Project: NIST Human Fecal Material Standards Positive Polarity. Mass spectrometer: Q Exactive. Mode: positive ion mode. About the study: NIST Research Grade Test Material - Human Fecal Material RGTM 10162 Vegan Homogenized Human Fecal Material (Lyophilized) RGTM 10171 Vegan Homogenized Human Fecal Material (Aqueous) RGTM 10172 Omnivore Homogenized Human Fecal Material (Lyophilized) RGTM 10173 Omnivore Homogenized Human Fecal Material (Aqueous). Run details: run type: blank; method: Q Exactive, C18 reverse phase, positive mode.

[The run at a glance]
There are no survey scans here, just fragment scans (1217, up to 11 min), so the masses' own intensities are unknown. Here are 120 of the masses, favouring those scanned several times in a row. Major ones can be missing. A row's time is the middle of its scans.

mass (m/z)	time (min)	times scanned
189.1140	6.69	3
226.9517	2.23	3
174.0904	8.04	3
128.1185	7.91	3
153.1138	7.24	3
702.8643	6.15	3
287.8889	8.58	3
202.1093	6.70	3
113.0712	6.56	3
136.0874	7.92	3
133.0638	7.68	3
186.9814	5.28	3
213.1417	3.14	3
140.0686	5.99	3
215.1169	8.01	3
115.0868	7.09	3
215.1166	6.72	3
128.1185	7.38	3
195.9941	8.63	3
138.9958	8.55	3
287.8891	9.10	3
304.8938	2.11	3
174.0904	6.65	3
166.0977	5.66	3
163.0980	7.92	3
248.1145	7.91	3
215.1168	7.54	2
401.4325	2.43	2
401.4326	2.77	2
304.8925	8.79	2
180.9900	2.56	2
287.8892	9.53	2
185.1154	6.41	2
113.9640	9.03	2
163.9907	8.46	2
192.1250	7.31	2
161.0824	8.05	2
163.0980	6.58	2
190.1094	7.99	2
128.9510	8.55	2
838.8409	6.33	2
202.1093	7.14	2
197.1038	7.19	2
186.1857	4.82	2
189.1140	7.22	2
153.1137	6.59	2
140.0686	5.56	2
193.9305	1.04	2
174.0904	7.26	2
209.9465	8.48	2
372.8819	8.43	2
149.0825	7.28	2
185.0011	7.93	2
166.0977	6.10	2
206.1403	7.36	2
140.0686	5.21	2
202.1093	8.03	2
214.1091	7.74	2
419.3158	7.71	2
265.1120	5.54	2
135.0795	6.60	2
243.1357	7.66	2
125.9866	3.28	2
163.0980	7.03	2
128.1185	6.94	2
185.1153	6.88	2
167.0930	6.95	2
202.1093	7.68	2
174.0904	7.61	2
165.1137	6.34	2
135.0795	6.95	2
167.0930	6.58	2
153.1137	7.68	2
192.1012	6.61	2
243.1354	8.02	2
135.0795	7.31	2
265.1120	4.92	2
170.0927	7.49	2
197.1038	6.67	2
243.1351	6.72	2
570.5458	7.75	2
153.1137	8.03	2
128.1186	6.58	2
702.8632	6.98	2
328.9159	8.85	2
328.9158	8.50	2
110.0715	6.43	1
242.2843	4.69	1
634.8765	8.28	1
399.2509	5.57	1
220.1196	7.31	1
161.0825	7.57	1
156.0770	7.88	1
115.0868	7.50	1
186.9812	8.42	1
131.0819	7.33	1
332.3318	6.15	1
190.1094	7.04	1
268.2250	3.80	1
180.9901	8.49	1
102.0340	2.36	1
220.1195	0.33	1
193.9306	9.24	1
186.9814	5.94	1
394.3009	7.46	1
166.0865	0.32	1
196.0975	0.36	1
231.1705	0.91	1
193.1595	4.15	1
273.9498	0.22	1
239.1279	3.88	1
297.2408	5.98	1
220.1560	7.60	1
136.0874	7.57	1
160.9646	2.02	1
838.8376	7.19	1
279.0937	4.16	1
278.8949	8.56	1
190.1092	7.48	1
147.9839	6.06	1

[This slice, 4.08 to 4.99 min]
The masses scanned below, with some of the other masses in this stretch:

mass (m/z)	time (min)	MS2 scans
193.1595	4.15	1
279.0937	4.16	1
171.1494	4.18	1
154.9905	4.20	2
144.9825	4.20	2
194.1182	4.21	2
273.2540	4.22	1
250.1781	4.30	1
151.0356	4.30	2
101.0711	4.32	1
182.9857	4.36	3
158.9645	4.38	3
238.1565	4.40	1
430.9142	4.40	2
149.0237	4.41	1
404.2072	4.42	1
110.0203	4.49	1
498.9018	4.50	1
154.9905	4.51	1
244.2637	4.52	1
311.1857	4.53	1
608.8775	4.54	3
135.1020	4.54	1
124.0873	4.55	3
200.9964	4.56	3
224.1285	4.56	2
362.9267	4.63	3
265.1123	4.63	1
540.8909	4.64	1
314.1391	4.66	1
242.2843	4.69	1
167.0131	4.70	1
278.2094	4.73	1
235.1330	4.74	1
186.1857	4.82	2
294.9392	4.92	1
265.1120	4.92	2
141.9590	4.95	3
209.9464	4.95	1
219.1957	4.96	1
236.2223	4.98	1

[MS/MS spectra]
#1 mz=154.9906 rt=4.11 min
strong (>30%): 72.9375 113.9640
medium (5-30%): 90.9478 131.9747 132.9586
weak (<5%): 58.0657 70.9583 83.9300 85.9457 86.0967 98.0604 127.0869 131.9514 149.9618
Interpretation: Likely inorganic or metal-containing ion.

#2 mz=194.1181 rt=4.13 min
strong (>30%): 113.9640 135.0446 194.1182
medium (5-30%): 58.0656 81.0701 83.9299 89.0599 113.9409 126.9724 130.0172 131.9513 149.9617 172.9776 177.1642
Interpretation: Ion C11H16NO2+, likely [M+H]+ of C11H15NO2; structure open.

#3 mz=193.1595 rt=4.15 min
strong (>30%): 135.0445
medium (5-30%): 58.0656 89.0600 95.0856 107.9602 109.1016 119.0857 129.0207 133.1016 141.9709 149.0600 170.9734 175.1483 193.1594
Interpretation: Ion formula C13H21O+; adduct and structure open. A better scan would help confirm this. Much of the strong signal is not assigned to this ion.

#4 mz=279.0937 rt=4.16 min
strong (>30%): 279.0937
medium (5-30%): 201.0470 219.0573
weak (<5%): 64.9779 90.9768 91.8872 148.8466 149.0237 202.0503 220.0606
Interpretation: Tentative composition C18H16OP+.

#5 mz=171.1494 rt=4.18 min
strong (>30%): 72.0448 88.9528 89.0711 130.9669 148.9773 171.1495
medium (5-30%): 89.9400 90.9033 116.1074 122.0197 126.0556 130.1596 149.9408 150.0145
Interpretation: Tentatively 3-Cyclohexyl-1,1-dimethylurea, CN(C)C(=O)NC1CCCCC1 or a related isomer (C9H18N2O, [M+H]+). Much of the strong signal is not assigned to this ion.

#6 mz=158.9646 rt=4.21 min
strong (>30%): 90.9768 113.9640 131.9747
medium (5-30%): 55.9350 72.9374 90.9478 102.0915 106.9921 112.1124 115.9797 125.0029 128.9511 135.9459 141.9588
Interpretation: Likely salt cluster ion.

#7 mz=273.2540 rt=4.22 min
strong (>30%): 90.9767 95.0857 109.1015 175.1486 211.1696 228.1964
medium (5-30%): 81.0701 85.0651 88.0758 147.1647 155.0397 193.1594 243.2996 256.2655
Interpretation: Tentative composition C15H33N2O2+. A better scan would help confirm this. Much of the strong signal is not assigned to this ion.

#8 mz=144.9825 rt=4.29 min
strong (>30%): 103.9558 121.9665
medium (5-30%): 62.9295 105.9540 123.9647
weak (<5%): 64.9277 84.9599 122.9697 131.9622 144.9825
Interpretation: Likely inorganic or metal-containing ion.

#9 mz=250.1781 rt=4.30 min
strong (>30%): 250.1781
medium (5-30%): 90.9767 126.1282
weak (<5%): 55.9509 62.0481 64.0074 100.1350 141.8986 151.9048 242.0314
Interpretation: Ion formula C13H25NNaO2+; adduct and structure open. Another ion of the same compound would help confirm this.

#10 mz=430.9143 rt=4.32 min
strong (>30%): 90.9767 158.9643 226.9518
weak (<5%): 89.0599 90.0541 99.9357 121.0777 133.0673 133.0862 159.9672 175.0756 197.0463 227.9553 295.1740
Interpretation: Likely salt cluster ion.

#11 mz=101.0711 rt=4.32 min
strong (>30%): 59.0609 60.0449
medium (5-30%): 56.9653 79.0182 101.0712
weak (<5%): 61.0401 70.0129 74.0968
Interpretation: Tentative composition C4H9N2O+.
Peak formulas, by exact mass:
- 59.0609: C2H7N2+ (loss of C2H2O)
- 60.0449: C2H6NO+ (loss of C2H3N)
- 101.0712: C4H9N2O+ precursor

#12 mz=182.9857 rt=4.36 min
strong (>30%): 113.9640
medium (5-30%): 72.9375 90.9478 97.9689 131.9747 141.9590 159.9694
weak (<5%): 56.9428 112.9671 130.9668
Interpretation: Likely inorganic or metal-containing ion.

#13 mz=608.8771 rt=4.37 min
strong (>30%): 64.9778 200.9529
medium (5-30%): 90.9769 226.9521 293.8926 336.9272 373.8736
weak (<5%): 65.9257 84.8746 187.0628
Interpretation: Likely inorganic or metal-containing ion.

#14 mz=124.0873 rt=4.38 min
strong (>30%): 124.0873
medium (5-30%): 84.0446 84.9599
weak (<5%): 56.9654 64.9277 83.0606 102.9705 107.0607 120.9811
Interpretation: Tentative composition C6H10N3+. This spectrum alone may not be enough to confirm it.

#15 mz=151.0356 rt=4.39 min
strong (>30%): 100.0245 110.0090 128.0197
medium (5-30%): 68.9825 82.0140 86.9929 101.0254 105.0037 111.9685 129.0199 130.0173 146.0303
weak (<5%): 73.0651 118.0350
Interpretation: Reads as magnesium adduct ion (MgC5H7N2O2+).

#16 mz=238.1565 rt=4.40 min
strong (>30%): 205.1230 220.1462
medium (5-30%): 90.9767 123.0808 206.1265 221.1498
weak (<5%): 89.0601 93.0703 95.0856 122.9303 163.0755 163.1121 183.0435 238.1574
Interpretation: Mass differences fit H2O to 220.1462. Low-mass fragments fit 123.0808 C8H11O+. Ranked ion formulas (unconfirmed): C10H25NO3P+, score 0.77. Top candidate: [M+H]+ of C10H24NO3P. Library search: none.

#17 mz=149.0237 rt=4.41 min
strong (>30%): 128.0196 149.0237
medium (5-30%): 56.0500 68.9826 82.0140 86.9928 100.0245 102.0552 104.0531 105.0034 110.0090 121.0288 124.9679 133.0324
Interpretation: Ion formula C8H5O3+; adduct and structure open. A better scan would help confirm this.

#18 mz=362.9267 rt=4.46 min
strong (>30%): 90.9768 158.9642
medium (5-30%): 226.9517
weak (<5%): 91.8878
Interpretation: Likely salt cluster ion.

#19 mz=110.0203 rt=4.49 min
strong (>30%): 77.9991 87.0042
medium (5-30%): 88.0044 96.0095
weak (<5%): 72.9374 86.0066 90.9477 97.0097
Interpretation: Likely inorganic or metal-containing ion. A better scan would help confirm this.

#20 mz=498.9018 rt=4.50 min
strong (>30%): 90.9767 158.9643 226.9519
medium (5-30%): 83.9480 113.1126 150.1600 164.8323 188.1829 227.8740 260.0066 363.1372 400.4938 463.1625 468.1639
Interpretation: Likely salt cluster ion.

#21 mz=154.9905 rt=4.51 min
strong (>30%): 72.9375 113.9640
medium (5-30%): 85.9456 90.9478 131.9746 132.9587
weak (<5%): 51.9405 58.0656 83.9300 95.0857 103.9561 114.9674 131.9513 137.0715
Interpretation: Likely inorganic or metal-containing ion.

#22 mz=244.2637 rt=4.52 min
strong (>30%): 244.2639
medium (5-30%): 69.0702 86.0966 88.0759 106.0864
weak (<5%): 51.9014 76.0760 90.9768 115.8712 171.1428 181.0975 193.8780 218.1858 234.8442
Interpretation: Ion C15H34NO+, likely [M+H]+ of C15H33NO; structure open.

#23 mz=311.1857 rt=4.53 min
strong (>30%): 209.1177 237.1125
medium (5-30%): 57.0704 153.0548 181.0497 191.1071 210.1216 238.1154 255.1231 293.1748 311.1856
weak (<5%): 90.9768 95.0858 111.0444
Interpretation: Ion C17H27O5+, likely [M+H]+ of C17H26O5; structure open.
Peak formulas, by exact mass:
- 57.0704: C4H9+
- 111.0444: C6H7O2+
- 153.0548: C8H9O3+
- 181.0497: C9H9O4+
- 191.1071: C12H15O2+
- 209.1177: C12H17O3+
- 237.1125: C13H17O4+ (loss of C4H10O)
- 255.1231: C13H19O5+ (loss of C4H8)
- 293.1748: C17H25O4+ (loss of H2O)
- 311.1856: C17H27O5+ precursor

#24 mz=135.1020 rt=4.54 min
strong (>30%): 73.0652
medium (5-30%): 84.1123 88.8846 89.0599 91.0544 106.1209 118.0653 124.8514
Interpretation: Likely 2-(2-Ethoxyethoxy)ethanol, CCOCCOCCO (C6H14O3, [M+H]+). Likely class: Organooxygen compounds. A better scan would help confirm this.
Peak formulas, by exact mass:
- 73.0652: C4H9O+ (loss of C2H6O2)
- 89.0599: C4H9O2+ (loss of C2H6O)
Candidates for C6H14O3 [M+H]+, with the chance of each:
- 2-(2-Ethoxyethoxy)ethanol, CCOCCOCCO 0.78
- other 0.22

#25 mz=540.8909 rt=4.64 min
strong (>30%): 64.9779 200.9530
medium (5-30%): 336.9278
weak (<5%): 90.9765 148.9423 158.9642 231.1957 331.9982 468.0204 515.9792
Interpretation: Likely inorganic or metal-containing ion.

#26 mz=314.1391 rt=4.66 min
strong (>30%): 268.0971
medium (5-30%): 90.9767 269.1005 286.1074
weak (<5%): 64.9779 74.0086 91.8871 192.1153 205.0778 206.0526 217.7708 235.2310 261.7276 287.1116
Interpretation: Likely Coumarin 314, CCOC(=O)c1cc2cc3c4c(c2oc1=O)CCCN4CCC3 (C18H19NO4, [M+H]+). Likely class: Coumarins and derivatives. A better scan would help confirm this.
Peak formulas, by exact mass:
- 268.0971: C16H14NO3+ (loss of C2H6O)
- 286.1074: C16H16NO4+ (loss of C2H4)
Candidates for C18H19NO4 [M+H]+, with the chance of each:
- Coumarin 314, CCOC(=O)c1cc2cc3c4c(c2oc1=O)CCCN4CCC3 0.84
- other 0.16

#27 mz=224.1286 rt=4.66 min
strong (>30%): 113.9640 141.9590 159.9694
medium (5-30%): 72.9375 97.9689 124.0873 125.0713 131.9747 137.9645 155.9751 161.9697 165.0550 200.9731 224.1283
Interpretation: Tentative composition C12H18NO3+. This spectrum alone may not be enough to confirm it. Much of the strong signal is not assigned to this ion.

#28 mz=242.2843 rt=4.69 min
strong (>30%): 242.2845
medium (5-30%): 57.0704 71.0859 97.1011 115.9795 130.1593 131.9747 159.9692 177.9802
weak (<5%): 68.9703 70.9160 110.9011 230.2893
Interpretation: Ion formula C16H36N+; adduct and structure open.

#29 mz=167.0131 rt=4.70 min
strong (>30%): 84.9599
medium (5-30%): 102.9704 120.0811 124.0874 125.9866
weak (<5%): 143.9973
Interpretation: Reads as calcium adduct ion (CaC5H7N2O2+).

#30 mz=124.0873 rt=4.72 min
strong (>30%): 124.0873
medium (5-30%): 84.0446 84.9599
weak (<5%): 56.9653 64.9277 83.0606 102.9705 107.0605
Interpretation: Ion formula C6H10N3+; adduct and structure open. May be an in-source fragment.

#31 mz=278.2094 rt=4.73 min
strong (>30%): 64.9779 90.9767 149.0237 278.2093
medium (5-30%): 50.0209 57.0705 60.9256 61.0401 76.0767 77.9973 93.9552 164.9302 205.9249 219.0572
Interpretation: Ion formula C15H29NNaO2+; adduct and structure open. Another ion of the same compound would help confirm this. Much of the strong signal is not assigned to this ion.

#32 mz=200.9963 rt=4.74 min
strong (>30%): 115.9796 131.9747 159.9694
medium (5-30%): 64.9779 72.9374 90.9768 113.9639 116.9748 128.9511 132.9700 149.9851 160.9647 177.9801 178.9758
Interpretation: Likely inorganic or metal-containing ion.

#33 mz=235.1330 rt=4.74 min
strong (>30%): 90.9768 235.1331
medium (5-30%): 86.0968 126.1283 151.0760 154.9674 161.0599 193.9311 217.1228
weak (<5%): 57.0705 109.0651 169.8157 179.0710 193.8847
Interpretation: Mass differences fit H2O to 217.1228, C4H8 to 179.0710. Low-mass fragments fit 151.0760 C9H11O2+, 126.1283 C8H16N+, 109.0651 C7H9O+, 86.0968 C5H12N+, 57.0705 C4H9+. No confident formula. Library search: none.

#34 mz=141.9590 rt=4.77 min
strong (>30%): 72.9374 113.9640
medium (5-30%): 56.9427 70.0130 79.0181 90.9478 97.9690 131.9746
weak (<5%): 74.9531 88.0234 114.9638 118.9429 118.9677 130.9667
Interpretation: Likely inorganic or metal-containing ion.

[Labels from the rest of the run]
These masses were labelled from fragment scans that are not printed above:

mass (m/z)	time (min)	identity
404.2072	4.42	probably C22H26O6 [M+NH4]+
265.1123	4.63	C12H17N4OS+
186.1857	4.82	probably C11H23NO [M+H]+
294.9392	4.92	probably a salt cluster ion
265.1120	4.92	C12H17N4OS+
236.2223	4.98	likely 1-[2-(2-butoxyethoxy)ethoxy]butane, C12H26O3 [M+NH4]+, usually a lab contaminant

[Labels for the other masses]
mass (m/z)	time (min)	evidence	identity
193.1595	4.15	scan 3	probably C13H21O+ (the spectrum may be mixed)
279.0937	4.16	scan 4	tentatively C18H16OP+
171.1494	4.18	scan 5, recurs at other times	tentatively 3-Cyclohexyl-1,1-dimethylurea or an isomer, C9H18N2O [M+H]+ (the spectrum may be mixed) (perhaps background, or a peak's tail)
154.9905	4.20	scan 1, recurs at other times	probably an inorganic or metal-containing ion (perhaps background, or a peak's tail)
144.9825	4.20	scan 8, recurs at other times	probably an inorganic or metal-containing ion (perhaps background, or a peak's tail)
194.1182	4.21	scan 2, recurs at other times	probably C11H15NO2 [M+H]+ (perhaps background, or a peak's tail)
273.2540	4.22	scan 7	tentatively C15H33N2O2+ (the spectrum may be mixed)
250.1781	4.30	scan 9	probably C13H25NNaO2+
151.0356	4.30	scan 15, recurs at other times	probably a magnesium adduct ion (perhaps background, or a peak's tail)
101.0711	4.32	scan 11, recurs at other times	tentatively C4H9N2O+ (perhaps background, or a peak's tail)
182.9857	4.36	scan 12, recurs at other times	probably an inorganic or metal-containing ion (perhaps background, or a peak's tail)
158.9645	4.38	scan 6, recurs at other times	probably a salt cluster ion (perhaps background, or a peak's tail)
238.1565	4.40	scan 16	not assigned
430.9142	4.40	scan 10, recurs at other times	probably a salt cluster ion (perhaps background, or a peak's tail)
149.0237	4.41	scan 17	probably C8H5O3+
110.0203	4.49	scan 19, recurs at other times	probably an inorganic or metal-containing ion (perhaps background, or a peak's tail)
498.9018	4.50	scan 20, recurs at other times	probably a salt cluster ion (perhaps background, or a peak's tail)
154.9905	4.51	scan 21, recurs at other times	probably an inorganic or metal-containing ion (perhaps background, or a peak's tail)
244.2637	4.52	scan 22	probably C15H33NO [M+H]+
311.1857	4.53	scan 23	probably C17H26O5 [M+H]+
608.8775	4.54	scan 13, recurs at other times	probably an inorganic or metal-containing ion (perhaps background, or a peak's tail)
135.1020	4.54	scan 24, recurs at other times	likely 2-(2-Ethoxyethoxy)ethanol, C6H14O3 [M+H]+, usually a lab contaminant (perhaps background, or a peak's tail)
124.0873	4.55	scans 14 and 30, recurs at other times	tentatively C6H10N3+ (perhaps background, or a peak's tail)
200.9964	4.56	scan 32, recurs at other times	probably an inorganic or metal-containing ion (perhaps background, or a peak's tail)
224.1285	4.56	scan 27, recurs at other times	tentatively C12H18NO3+ (the spectrum may be mixed) (perhaps background, or a peak's tail)
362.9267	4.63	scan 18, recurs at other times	probably a salt cluster ion (perhaps background, or a peak's tail)
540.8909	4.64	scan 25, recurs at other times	probably an inorganic or metal-containing ion (perhaps background, or a peak's tail)
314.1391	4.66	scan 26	likely Coumarin 314, C18H19NO4 [M+H]+, usually a lab contaminant
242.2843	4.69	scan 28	probably C16H36N+
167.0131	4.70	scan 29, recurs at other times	probably a calcium adduct ion (perhaps background, or a peak's tail)
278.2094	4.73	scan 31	probably C15H29NNaO2+ (the spectrum may be mixed)
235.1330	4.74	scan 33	not assigned
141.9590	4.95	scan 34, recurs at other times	probably an inorganic or metal-containing ion (perhaps background, or a peak's tail)
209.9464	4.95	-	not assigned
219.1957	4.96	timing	probably [M+H]+ of the molecule that gives 236.2223 (likely 1-[2-(2-butoxyethoxy)ethoxy]butane), usually a lab contaminant

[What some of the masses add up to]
- At 4.98 min, 2 masses probably come from one molecule, likely 1-[2-(2-butoxyethoxy)ethoxy]butane (C12H26O3), usually a lab contaminant: 236.2223 [M+NH4]+ and 219.1957 [M+H]+.